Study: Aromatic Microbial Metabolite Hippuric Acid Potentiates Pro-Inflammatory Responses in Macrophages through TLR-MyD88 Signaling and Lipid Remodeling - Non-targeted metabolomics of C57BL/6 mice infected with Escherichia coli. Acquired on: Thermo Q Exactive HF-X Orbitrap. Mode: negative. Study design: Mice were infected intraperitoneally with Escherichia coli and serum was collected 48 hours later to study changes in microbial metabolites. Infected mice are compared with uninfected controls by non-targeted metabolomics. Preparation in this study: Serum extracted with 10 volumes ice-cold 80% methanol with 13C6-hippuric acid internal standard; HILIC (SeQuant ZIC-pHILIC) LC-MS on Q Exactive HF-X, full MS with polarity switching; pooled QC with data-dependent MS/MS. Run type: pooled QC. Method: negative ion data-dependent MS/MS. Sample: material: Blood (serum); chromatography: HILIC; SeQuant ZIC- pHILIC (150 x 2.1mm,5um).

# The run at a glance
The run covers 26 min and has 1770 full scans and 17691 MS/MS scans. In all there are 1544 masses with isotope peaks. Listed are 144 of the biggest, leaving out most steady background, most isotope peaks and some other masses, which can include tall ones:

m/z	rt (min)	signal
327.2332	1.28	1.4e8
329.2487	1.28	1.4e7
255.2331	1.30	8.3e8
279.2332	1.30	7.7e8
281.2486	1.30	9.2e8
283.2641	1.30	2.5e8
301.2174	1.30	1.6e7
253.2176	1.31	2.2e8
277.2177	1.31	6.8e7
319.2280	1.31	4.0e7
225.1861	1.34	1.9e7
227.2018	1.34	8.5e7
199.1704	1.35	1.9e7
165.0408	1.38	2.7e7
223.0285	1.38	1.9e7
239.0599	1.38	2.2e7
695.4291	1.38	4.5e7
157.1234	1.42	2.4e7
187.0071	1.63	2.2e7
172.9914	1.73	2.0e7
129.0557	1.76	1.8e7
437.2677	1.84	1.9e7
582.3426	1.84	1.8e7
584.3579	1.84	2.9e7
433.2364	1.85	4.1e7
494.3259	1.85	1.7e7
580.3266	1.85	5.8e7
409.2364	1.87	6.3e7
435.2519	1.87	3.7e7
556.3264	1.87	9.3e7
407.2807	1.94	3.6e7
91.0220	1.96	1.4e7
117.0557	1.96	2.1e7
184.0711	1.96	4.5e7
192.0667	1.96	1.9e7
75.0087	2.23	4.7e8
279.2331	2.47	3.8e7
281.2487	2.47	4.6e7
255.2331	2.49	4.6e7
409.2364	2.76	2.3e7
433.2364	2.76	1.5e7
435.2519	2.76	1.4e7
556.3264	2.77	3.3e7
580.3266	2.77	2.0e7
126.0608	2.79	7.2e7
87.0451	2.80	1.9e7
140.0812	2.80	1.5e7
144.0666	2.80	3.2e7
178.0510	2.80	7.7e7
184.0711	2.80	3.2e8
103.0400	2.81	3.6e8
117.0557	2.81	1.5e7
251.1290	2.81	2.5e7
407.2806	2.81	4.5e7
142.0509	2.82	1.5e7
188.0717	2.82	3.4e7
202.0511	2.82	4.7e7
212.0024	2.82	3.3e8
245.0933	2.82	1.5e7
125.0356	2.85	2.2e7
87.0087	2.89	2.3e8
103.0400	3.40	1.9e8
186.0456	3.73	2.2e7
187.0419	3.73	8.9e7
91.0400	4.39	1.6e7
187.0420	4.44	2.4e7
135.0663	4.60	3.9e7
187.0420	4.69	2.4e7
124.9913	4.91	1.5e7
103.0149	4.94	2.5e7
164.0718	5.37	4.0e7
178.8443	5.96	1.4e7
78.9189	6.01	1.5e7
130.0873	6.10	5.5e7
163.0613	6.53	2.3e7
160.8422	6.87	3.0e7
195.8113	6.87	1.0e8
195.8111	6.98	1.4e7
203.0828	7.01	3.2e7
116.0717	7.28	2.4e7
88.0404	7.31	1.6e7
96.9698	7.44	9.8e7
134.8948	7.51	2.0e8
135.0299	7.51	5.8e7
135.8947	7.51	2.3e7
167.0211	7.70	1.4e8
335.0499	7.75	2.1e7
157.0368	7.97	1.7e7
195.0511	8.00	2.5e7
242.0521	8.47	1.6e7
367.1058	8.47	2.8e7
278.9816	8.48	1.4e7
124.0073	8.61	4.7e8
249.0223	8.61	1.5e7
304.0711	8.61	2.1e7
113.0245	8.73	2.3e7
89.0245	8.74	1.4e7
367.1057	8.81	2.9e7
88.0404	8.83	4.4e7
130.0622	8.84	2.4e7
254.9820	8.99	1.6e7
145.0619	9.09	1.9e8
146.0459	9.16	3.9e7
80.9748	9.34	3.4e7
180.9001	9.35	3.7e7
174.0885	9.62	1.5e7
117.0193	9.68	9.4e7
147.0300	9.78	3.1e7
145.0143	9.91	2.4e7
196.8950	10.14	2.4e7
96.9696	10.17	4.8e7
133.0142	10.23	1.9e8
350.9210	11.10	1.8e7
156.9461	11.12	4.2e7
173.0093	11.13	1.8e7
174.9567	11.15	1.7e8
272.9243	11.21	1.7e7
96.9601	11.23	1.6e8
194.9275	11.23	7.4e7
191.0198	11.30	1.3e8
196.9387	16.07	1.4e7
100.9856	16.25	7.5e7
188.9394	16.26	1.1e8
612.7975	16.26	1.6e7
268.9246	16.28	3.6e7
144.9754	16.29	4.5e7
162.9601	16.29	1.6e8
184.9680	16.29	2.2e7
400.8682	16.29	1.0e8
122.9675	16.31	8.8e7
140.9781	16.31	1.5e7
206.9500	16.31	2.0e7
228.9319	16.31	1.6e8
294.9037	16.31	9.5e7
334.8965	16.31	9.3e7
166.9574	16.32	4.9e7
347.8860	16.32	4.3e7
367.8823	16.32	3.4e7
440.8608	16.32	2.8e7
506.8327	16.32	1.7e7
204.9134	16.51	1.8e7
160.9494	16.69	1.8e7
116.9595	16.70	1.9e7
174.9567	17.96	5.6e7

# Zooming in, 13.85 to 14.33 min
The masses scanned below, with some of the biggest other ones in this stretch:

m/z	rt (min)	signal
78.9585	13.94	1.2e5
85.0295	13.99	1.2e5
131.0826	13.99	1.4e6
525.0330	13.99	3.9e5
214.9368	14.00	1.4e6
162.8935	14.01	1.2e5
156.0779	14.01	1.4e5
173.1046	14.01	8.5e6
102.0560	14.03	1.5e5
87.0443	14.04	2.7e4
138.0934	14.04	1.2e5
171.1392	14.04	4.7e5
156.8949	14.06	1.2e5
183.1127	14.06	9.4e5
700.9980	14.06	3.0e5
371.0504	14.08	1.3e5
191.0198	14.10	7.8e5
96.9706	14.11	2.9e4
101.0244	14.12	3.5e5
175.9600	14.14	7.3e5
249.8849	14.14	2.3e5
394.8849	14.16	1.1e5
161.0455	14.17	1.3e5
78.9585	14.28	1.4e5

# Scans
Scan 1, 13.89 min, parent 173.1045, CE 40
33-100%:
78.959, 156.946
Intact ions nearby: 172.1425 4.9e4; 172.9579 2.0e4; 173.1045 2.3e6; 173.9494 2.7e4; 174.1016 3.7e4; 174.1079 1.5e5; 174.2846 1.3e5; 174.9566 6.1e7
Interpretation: Composition C6H13N4O2-; not identified further. A better scan would help confirm this. Much of the strong signal is not assigned to this ion.

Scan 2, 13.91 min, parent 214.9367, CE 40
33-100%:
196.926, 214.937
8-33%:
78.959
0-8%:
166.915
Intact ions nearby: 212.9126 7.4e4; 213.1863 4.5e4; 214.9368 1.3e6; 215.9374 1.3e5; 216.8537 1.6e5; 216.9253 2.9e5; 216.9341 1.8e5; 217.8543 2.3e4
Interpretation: Likely inorganic or metal-containing ion.

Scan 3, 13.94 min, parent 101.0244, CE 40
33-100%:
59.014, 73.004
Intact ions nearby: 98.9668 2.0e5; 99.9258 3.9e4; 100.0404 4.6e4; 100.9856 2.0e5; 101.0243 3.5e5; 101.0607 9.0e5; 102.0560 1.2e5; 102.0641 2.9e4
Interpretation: Composition C4H5O3-; not identified further. This ion alone may not settle the call.
Annotated peaks:
- 59.014 C2H3O2- loss of C2H2O

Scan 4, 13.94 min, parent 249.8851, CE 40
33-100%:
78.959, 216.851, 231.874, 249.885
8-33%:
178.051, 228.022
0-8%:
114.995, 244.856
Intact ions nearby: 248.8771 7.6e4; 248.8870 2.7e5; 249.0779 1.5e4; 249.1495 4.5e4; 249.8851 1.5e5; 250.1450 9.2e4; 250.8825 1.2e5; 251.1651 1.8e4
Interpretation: Likely inorganic or metal-containing ion.

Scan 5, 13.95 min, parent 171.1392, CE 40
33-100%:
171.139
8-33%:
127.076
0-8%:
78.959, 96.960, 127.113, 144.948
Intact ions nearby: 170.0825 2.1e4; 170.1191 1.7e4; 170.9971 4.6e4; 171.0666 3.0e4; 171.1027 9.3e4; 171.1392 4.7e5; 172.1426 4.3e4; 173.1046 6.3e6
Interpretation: Likely formula C10H20O2 ([M-H]-, ion C10H19O2-).

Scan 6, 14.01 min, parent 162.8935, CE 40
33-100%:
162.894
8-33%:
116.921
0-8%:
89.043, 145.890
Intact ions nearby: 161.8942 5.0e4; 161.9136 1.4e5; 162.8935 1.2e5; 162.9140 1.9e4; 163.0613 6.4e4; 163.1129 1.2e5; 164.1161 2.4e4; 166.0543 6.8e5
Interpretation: Likely inorganic or metal-containing ion. The spectrum may be mixed.

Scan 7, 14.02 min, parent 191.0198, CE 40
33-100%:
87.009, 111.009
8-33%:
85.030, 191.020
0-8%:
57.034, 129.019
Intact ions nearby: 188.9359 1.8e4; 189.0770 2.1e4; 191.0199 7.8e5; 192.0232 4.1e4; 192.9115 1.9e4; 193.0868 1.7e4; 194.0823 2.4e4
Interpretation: Putatively Citric acid (C6H8O7, [M-H]-): O=C(O)CC(O)(CC(=O)O)C(=O)O No standard was run, so an isomer is possible.
Annotated peaks:
- 191.020 precursor
- 129.019 C5H5O4- loss of CH2O3
- 111.009 C5H3O3- loss of CH4O4
- 87.009 C3H3O3-
- 85.030 C4H5O2-
- 57.034 C3H5O-

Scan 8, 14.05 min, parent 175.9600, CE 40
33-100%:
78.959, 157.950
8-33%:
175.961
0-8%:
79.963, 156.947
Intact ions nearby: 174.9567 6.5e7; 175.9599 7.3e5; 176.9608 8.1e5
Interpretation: Best ion formula, uncertain: CH5O6P2-. What was isolated is the M+1 isotope of that ion.

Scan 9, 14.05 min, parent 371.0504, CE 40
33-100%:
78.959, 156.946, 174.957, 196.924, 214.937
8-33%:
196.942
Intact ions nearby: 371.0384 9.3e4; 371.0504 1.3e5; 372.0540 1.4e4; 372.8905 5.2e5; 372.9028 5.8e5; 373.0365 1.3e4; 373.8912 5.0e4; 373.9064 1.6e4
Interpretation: Likely inorganic or metal-containing ion.

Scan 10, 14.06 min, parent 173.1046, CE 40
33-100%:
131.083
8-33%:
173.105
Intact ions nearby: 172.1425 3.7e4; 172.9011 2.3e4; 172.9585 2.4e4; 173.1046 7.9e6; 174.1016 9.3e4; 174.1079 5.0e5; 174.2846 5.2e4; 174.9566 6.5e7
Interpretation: C6H14N4O2, seen as [M-H]-; assigned to Arginine, NC(N)=NCCCC(N)C(=O)O.
Annotated peaks:
- 173.105 precursor
- 131.083 C5H11N2O2- loss of CH2N2
Candidates for C6H14N4O2 [M-H]-, with the chance of each:
- Arginine, NC(N)=NCCCC(N)C(=O)O (0.92)
- not listed (0.08)

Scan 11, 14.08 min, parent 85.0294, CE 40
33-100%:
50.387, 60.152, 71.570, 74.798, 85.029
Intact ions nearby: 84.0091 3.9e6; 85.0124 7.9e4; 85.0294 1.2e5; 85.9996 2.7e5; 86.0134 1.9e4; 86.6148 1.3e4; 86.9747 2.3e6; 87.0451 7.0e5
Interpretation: Best ion formula, uncertain: C4H5O2-. May be an in-source fragment. Much of the strong signal is not assigned to this ion.

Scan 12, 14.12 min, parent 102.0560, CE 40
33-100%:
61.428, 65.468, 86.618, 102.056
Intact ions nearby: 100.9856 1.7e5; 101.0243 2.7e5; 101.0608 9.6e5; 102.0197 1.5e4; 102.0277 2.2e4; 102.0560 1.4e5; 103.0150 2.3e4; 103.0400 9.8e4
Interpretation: Composition C4H8NO2-; not identified further. A better scan would help confirm this. Much of the strong signal is not assigned to this ion.

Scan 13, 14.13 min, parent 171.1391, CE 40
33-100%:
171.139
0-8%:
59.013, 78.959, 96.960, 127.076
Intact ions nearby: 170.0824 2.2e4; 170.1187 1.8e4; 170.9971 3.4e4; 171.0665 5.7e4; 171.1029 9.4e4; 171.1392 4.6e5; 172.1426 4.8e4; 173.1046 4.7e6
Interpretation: Likely formula C10H20O2 ([M-H]-, ion C10H19O2-).
Annotated peaks:
- 171.139 precursor
- 127.076 C7H11O2- loss of C3H8
- 59.013 C2H3O2-

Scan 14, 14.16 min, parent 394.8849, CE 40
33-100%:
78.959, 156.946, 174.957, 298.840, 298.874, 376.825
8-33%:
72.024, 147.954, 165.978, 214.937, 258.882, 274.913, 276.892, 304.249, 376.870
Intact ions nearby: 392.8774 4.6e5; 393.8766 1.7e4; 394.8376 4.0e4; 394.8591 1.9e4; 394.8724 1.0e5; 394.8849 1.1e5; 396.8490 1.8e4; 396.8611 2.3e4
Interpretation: Likely inorganic or metal-containing ion. The spectrum may be mixed.

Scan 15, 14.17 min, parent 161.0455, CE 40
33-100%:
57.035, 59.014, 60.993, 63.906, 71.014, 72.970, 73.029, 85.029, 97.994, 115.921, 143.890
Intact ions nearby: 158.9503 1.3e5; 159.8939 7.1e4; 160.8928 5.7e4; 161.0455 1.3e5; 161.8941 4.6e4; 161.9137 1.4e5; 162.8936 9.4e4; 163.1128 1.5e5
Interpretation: Composition C6H9O5-; not identified further.
Annotated peaks:
- 85.029 C4H5O2- loss of C2H4O3
- 73.029 C3H5O2- loss of C3H4O3
- 71.014 C3H3O2- loss of C3H6O3
- 60.993 CHO3-
- 59.014 C2H3O2-
- 57.035 C3H5O-

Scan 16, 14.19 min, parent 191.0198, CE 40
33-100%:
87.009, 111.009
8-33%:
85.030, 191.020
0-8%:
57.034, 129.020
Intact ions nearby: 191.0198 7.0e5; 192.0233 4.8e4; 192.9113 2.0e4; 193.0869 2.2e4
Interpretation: Neutral formula C6H8O7 ([M-H]-); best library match Citric acid, SMILES O=C(O)CC(O)(CC(=O)O)C(=O)O. A positional isomer or stereoisomer could give the same spectrum.
Annotated peaks:
- 191.020 precursor
- 129.020 C5H5O4- loss of CH2O3
- 111.009 C5H3O3- loss of CH4O4
- 87.009 C3H3O3-
- 85.030 C4H5O2-
- 57.034 C3H5O-

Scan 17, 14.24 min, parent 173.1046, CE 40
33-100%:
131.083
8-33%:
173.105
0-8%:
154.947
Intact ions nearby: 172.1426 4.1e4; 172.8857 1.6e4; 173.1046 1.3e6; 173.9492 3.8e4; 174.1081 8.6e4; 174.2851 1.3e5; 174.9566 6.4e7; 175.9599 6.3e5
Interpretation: C6H14N4O2, seen as [M-H]-; assigned to Arginine, NC(N)=NCCCC(N)C(=O)O. Likely class: Carboxylic acids and derivatives.
Annotated peaks:
- 173.105 precursor
- 131.083 C5H11N2O2- loss of CH2N2
Candidates for C6H14N4O2 [M-H]-, with the chance of each:
- Arginine, NC(N)=NCCCC(N)C(=O)O (0.92)
- not listed (0.08)

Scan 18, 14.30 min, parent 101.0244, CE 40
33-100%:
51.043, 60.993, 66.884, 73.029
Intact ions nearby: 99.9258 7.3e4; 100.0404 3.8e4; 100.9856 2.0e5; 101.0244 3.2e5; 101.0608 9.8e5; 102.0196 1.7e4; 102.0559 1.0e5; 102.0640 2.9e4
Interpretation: Composition C4H5O3-; not identified further.
Annotated peaks:
- 73.029 C3H5O2- loss of CO
- 60.993 CHO3- loss of C3H4

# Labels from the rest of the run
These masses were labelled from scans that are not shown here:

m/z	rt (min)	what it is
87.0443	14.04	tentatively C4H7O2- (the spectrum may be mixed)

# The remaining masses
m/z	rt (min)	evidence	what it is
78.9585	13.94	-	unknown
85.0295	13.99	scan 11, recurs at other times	tentatively C4H5O2- (the spectrum may be mixed) (perhaps background, or a peak's tail)
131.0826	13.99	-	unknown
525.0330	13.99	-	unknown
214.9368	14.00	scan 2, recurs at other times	probably an inorganic or metal-containing ion (perhaps background, or a peak's tail)
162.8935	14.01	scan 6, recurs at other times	probably an inorganic or metal-containing ion (perhaps background, or a peak's tail)
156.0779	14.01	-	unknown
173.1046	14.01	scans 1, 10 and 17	Arginine, C6H14N4O2 [M-H]-
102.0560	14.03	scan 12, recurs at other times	probably C4H8NO2- (the spectrum may be mixed) (perhaps background, or a peak's tail)
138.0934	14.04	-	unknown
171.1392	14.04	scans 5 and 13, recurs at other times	probably C10H20O2 [M-H]- (perhaps background, or a peak's tail)
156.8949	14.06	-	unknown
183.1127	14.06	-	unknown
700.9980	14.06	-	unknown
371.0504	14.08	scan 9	probably an inorganic or metal-containing ion
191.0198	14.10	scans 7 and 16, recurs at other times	putatively Citric acid, C6H8O7 [M-H]- (perhaps background, or a peak's tail)
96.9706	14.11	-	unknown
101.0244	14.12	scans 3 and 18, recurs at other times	probably C4H5O3- (perhaps background, or a peak's tail)
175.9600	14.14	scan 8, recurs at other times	perhaps an isotope peak of CH5O6P2- (perhaps background, or a peak's tail)
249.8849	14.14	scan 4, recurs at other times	probably an inorganic or metal-containing ion (perhaps background, or a peak's tail)
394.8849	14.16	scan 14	probably an inorganic or metal-containing ion
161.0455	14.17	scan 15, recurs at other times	C6H9O5- (perhaps background, or a peak's tail)
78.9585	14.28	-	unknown